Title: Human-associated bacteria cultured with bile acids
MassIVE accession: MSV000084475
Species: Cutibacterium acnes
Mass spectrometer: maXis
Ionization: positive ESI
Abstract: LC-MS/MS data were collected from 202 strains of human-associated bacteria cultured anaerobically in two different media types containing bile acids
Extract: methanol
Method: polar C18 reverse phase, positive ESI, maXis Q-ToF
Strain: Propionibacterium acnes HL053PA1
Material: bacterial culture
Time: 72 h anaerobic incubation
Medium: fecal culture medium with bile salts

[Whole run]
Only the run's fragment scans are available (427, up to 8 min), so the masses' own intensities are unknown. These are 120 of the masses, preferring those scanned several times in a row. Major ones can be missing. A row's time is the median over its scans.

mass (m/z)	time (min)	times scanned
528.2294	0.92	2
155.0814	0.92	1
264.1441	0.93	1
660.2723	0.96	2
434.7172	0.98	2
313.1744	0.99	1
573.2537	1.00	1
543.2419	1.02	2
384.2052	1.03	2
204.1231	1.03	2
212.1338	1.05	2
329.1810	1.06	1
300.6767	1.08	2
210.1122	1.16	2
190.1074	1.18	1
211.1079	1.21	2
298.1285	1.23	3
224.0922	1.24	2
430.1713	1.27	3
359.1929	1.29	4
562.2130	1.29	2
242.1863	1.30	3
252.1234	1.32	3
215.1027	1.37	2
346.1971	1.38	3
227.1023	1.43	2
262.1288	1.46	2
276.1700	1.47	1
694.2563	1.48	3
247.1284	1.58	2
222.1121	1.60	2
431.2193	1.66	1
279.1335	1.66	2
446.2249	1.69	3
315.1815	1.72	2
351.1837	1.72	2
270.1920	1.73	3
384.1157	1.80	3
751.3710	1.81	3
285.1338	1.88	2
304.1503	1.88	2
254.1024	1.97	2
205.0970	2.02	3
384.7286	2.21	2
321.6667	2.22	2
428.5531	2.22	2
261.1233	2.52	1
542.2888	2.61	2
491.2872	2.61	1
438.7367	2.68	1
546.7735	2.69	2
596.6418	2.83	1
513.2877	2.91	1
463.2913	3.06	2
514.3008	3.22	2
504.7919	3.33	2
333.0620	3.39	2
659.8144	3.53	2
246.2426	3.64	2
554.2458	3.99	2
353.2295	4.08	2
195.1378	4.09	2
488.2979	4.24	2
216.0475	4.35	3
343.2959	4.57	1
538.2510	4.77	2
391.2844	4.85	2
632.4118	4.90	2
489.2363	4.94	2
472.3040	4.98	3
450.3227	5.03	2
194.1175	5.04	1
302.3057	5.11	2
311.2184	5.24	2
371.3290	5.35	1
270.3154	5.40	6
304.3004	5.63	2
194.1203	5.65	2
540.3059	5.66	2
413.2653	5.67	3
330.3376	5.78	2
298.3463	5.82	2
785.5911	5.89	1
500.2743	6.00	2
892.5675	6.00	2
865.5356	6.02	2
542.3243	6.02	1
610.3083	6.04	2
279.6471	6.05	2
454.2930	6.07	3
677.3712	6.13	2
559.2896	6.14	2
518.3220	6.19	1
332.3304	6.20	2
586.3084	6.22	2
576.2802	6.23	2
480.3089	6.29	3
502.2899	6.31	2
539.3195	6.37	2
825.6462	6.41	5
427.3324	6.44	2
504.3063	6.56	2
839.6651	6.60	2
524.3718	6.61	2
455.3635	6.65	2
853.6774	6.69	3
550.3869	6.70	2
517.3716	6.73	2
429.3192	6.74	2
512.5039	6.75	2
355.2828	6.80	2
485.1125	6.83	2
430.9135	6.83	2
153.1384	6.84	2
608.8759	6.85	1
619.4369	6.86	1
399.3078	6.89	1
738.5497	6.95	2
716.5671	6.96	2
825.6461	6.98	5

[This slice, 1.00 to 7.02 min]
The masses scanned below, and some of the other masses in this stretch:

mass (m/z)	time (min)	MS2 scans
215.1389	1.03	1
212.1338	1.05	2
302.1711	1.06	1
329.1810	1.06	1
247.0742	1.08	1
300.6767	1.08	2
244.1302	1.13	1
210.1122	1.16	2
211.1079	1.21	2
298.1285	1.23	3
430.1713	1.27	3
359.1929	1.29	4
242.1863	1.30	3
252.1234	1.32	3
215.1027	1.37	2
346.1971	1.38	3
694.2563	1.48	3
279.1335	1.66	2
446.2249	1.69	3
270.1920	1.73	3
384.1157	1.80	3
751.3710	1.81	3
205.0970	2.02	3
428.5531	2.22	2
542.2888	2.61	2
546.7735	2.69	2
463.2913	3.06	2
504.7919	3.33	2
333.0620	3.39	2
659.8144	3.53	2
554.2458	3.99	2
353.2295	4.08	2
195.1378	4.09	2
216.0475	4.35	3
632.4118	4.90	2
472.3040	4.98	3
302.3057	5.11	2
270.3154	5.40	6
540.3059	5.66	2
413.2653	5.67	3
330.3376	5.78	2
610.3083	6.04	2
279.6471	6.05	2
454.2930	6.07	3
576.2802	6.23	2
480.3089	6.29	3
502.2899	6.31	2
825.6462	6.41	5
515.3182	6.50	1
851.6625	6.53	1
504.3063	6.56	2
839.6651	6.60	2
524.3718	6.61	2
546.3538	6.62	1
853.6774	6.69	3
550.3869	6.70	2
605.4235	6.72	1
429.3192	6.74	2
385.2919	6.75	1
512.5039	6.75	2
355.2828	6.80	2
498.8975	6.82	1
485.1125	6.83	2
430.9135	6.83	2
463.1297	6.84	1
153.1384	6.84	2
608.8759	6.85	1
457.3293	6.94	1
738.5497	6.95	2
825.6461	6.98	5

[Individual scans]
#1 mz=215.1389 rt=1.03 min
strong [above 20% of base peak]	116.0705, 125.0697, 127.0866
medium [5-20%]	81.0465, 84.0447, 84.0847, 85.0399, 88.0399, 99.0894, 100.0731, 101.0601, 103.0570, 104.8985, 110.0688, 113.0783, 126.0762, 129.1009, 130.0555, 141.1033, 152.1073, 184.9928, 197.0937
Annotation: Ion formula probably C10H19N2O3+.

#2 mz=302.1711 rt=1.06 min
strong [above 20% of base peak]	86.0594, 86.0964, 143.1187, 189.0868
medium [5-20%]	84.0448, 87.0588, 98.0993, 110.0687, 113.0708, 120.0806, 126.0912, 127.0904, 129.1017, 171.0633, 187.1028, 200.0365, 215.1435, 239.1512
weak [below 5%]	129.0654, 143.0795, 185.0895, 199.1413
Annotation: Ion C13H24N3O5+, likely [M+H]+ of C13H23N3O5; structure open. Estimated probability 0.78.
Candidates for C13H23N3O5 [M+H]+, with the chance of each:
CCC(C)C(N)C(=O)N1CC(O)CC1C(=O)NCC(=O)O (in silico), p=0.09
CC(C)CC(NC(=O)CN)C(=O)N1CC(O)CC1C(=O)O, p=0.03
CC(C)CC(N)C(=O)NCC(=O)N1CC(O)CC1C(=O)O (in silico), p=0.03
not listed, p=0.85
Peak assignments:
189.0868 C7H13N2O4+
143.1187 C7H15N2O+
129.1017 C6H13N2O+
129.0654 C5H9N2O2+
126.0912 C7H12NO+
120.0806 C8H10N+
113.0708 C5H9N2O+
86.0964 C5H12N+
86.0594 C4H8NO+
84.0448 C4H6NO+

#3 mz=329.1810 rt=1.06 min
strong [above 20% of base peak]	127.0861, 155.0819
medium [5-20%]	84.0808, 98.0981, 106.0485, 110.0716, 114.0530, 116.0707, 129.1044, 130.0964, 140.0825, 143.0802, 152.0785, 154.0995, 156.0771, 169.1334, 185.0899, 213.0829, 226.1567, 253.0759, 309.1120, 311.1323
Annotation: Ion formula probably C14H25N4O5+. This scan alone may not settle the call. Estimated probability 0.87.
Peak assignments:
169.1334 C9H17N2O+
156.0771 C6H10N3O2+
155.0819 C7H11N2O2+
140.0825 C6H10N3O+
127.0861 C6H11N2O+
116.0707 C5H10NO2+
110.0716 C5H8N3+
84.0808 C5H10N+

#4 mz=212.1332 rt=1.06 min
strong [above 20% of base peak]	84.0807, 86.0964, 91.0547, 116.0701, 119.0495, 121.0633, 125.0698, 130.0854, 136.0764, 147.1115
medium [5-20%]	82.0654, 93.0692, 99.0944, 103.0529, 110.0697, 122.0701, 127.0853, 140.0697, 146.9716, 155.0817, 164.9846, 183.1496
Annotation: Not annotated.

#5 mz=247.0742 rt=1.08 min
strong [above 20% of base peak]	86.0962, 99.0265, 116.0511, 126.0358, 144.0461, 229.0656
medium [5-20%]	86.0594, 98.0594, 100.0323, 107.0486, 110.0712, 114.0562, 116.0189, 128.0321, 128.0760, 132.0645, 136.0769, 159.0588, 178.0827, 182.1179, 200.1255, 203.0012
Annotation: Ion formula probably C9H15N2O4S+. This scan alone may not settle the call.

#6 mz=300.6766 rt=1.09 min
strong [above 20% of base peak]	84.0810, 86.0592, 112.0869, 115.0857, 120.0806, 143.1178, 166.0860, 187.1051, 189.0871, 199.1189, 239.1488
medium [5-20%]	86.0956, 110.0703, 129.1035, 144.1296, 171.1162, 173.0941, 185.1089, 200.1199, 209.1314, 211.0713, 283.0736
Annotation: Fragments with one fitting formula: 84.0810 C5H10N+. Commonly read as 84.0810 (lysine or pipecolate immonium), though other structures fit.

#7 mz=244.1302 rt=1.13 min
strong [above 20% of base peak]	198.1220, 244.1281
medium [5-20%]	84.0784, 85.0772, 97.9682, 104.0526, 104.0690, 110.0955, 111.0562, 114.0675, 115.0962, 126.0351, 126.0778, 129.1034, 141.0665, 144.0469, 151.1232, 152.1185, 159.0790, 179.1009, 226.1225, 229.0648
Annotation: Ion formula probably C10H18N3O4+. This scan alone may not settle the call.

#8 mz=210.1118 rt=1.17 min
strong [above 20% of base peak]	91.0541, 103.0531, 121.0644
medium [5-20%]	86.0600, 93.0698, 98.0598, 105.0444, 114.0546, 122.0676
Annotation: Composition C11H16NO3+; not identified further. This scan alone may not settle the call. Estimated probability 0.97.
Peak assignments:
121.0644 C8H9O+ (loss of C3H7NO2)
114.0546 C5H8NO2+ (loss of C6H8O)
98.0598 C5H8NO+
93.0698 C7H9+
91.0541 C7H7+
86.0600 C4H8NO+

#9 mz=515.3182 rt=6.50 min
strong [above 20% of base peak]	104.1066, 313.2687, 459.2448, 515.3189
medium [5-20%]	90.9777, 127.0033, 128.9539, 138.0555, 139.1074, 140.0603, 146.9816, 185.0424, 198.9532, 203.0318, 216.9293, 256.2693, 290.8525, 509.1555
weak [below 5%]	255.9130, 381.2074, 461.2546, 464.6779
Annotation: Ion formula probably C25H48NaO9+. Another ion of the same compound would help confirm this.

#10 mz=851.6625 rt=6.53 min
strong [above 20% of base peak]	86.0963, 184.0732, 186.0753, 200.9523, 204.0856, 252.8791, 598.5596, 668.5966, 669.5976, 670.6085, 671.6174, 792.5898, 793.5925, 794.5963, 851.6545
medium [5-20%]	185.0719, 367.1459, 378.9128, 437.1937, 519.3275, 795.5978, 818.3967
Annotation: Losses from the precursor: C3H9N to 792.5898. Fragments with one fitting formula: 86.0963 C5H12N+.

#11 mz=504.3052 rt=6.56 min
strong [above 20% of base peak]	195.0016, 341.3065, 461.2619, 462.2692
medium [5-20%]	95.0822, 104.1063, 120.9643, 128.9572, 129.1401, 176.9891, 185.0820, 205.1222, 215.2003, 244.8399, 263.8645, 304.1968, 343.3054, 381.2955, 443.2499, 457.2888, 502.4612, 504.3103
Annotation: A weak lead: LPE 18:0, C23H48NO7P, [M+Na]+. Estimated probability 0.60.
Peak assignments:
504.3103 precursor
461.2619 C21H43NaO7P+ (loss of C2H5N)
215.2003 C13H27O2+
205.1222 C13H17O2+
104.1063 C5H14NO+

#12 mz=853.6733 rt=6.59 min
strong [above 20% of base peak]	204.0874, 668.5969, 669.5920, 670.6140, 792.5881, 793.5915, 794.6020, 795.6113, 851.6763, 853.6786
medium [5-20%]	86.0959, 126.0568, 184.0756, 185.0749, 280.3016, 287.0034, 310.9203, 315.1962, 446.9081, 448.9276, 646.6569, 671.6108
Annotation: Probably SM 42:1;O3, C47H95N2O7P, as [M+Na]+. This scan alone may not settle the call. Estimated probability 0.73.
Peak assignments:
853.6786 precursor
794.6020 C44H86NNaO7P+ (loss of C3H9N)
670.6140 C44H80NO3+
184.0756 C12H10NO+
86.0959 C5H12N+

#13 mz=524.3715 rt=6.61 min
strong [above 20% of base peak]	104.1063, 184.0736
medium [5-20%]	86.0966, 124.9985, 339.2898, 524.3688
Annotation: lysophosphatidylcholine; LPC 18:0; C26H54NO7P; [M+H]+.
Peak assignments:
524.3688 precursor
339.2898 C21H39O3+
184.0736 C5H15NO4P+
104.1063 C5H14NO+
86.0966 C5H12N+

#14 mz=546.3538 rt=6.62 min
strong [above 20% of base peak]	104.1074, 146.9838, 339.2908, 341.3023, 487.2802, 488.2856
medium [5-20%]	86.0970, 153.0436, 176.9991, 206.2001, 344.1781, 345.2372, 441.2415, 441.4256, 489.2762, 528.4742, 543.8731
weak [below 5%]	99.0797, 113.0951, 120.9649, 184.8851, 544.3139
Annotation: Comes out with scan 13, and together they fit one molecule, C26H54NO7P, as [M+H]+ there and [M+Na]+ here. A weak lead: LPC 18:0, C26H54NO7P, [M+Na]+. Estimated probability 0.50.
Peak assignments:
487.2802 C23H45NaO7P+ (loss of C3H9N)
339.2908 C24H37N+•
146.9838 C4H4O4P+
113.0951 C7H13O+
104.1074 C5H14NO+
99.0797 C6H11O+
86.0970 C5H12N+

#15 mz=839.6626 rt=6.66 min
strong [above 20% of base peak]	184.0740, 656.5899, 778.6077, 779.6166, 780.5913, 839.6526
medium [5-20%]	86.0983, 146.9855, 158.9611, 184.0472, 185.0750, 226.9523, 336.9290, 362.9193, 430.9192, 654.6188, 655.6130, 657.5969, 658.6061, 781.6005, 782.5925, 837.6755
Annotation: Ion formula probably C46H93N2NaO7P+. Estimated probability 0.61.
Peak assignments:
839.6526 precursor
778.6077 C44H86NNaO6P+ (loss of C2H7NO)
654.6188 C44H80NO2+

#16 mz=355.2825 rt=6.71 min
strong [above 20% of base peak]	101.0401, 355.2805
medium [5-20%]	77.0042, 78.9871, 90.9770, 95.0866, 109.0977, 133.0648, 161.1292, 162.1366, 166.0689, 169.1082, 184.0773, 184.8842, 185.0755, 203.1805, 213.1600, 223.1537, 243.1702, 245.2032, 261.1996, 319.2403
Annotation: Fragments with one fitting formula: 169.1082 C7H13N4O+.

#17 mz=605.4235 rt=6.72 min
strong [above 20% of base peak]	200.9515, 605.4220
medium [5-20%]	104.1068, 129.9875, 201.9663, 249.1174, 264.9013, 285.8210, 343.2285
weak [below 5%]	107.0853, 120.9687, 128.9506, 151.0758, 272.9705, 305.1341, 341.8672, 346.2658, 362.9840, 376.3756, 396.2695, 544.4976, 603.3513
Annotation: Fragments with one fitting formula: 151.0758 C9H11O2+, 107.0853 C8H11+, 104.1068 C5H14NO+. Commonly read as 104.1068 (choline), though other structures fit.

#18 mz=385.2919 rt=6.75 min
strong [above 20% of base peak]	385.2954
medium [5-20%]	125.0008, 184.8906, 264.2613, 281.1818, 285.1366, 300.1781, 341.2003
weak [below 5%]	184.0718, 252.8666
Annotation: Reads as siloxane background ion. This scan alone may not settle the call. Estimated probability 0.78.

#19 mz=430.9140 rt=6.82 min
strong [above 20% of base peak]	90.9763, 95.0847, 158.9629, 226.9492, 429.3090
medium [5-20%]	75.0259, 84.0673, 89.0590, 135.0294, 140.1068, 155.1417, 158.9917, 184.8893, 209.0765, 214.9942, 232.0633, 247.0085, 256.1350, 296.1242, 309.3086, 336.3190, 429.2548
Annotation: Reads as salt cluster ion. This scan alone may not settle the call. Estimated probability 0.78.

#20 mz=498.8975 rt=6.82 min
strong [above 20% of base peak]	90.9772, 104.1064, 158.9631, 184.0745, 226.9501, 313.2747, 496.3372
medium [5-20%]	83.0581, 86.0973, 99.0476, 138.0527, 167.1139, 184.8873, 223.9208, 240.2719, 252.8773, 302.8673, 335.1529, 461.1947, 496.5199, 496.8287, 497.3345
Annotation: Reads as salt cluster ion. This scan alone may not settle the call. Estimated probability 0.71.

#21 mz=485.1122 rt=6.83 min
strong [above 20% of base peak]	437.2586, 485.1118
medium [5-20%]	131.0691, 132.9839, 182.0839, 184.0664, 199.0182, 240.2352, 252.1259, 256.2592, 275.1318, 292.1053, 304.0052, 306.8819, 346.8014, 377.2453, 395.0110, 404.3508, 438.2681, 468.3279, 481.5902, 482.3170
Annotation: Composition C23H21F3N2NaO3S+; not identified further. Another ion of the same compound would help confirm this.

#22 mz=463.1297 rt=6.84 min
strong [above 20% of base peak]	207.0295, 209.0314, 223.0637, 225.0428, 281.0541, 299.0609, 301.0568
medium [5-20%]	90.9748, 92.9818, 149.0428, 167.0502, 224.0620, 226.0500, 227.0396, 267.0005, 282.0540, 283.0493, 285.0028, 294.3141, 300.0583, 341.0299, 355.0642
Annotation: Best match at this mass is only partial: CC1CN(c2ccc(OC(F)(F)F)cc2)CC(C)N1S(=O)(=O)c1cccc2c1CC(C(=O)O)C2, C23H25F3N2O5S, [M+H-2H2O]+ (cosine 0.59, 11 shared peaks).

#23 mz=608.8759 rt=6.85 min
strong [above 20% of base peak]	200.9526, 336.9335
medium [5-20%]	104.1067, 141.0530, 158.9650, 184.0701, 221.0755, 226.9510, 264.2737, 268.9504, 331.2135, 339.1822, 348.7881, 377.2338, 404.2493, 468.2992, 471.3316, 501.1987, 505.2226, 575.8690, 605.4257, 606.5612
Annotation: Reads as inorganic or metal-containing ion. This scan alone may not settle the call. Estimated probability 0.77.

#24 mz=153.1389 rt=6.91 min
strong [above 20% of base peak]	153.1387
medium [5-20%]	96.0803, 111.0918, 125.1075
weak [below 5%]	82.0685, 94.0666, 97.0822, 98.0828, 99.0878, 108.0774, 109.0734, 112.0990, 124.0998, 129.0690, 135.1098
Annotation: Composition C9H17N2+; not identified further. This scan alone may not settle the call. Estimated probability 0.97.
Peak assignments:
153.1387 precursor
125.1075 C7H13N2+ (loss of C2H4)
111.0918 C6H11N2+ (loss of C3H6)
96.0803 C6H10N+ (loss of C3H7N)

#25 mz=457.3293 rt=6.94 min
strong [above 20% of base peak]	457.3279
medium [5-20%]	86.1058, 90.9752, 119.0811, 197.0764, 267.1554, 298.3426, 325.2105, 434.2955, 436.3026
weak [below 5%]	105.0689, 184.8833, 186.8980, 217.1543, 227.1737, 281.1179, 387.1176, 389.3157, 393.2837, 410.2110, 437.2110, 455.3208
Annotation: Composition C27H46NaO4+; not identified further. Another ion of the same compound would help confirm this.

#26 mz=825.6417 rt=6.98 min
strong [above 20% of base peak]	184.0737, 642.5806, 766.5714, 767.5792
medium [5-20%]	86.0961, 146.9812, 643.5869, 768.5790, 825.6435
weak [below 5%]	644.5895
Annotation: Ion formula probably C45H91N2NaO7P+. This scan alone may not settle the call. Estimated probability 0.88.
Peak assignments:
825.6435 precursor
766.5714 C42H82NNaO7P+ (loss of C3H9N)
146.9812 C2H5NaO4P+
86.0961 C5H12N+

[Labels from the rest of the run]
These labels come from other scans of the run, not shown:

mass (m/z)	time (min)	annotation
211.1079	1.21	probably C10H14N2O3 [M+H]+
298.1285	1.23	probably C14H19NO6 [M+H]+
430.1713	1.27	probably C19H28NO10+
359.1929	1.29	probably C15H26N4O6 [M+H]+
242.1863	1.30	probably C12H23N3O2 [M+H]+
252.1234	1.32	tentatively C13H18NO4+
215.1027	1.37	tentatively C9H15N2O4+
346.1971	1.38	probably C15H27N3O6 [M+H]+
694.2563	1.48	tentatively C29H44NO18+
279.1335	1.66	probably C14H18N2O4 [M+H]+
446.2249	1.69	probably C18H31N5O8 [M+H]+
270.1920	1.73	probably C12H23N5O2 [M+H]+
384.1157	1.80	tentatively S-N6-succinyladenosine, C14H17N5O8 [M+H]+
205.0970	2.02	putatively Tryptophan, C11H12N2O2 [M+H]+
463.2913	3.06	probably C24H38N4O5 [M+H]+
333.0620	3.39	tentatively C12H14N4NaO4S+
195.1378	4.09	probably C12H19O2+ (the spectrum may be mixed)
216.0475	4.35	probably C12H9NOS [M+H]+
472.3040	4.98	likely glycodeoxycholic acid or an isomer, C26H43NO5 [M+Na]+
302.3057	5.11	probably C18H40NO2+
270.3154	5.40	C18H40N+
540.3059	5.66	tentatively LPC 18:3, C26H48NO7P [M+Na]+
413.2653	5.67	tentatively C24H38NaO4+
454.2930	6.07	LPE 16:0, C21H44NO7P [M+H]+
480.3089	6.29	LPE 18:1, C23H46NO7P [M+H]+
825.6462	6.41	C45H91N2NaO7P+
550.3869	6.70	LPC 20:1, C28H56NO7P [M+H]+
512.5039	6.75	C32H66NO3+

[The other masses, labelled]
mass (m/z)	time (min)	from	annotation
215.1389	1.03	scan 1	tentatively C10H19N2O3+
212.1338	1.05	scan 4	not assigned
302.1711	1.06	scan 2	probably C13H23N3O5 [M+H]+
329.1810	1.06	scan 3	tentatively C14H25N4O5+
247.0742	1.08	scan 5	tentatively C9H15N2O4S+
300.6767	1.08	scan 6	not assigned
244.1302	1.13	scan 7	tentatively C10H18N3O4+
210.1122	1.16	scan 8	probably C11H16NO3+
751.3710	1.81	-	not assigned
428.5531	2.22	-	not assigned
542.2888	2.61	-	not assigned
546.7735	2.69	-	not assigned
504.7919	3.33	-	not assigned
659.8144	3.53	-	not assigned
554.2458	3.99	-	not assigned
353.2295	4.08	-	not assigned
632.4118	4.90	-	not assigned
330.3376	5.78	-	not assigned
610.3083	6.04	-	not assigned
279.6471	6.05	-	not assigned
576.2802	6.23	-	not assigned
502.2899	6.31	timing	probably [M+Na]+ of the molecule that gives 480.3089 (LPE 18:1)
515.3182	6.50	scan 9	tentatively C25H48NaO9+
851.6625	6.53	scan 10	not assigned
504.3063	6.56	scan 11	tentatively LPE 18:0, C23H48NO7P [M+Na]+
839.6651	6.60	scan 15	tentatively C46H93N2NaO7P+
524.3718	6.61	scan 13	LPC 18:0, C26H54NO7P [M+H]+
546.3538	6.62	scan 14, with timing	probably [M+Na]+ of the molecule that gives 524.3718 (LPC 18:0)
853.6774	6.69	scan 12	likely SM 42:1;O3, C47H95N2O7P [M+Na]+
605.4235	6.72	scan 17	not assigned
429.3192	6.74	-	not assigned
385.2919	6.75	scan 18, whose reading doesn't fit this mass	not assigned
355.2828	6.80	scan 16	not assigned
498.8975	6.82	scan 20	probably a salt cluster ion
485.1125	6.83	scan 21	probably C23H21F3N2NaO3S+
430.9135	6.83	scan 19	probably a salt cluster ion
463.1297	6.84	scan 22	not assigned
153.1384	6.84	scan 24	probably C9H17N2+
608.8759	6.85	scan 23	probably an inorganic or metal-containing ion
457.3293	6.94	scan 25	probably C27H46NaO4+
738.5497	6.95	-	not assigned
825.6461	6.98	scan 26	tentatively C45H91N2NaO7P+

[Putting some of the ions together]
- At 6.29 min, 2 masses probably come from one molecule, LPE 18:1 (C23H46NO7P): 480.3089 [M+H]+ and 502.2899 [M+Na]+.
- At 6.61 min, 2 masses probably come from one molecule, LPC 18:0 (C26H54NO7P): 524.3718 [M+H]+ and 546.3538 [M+Na]+.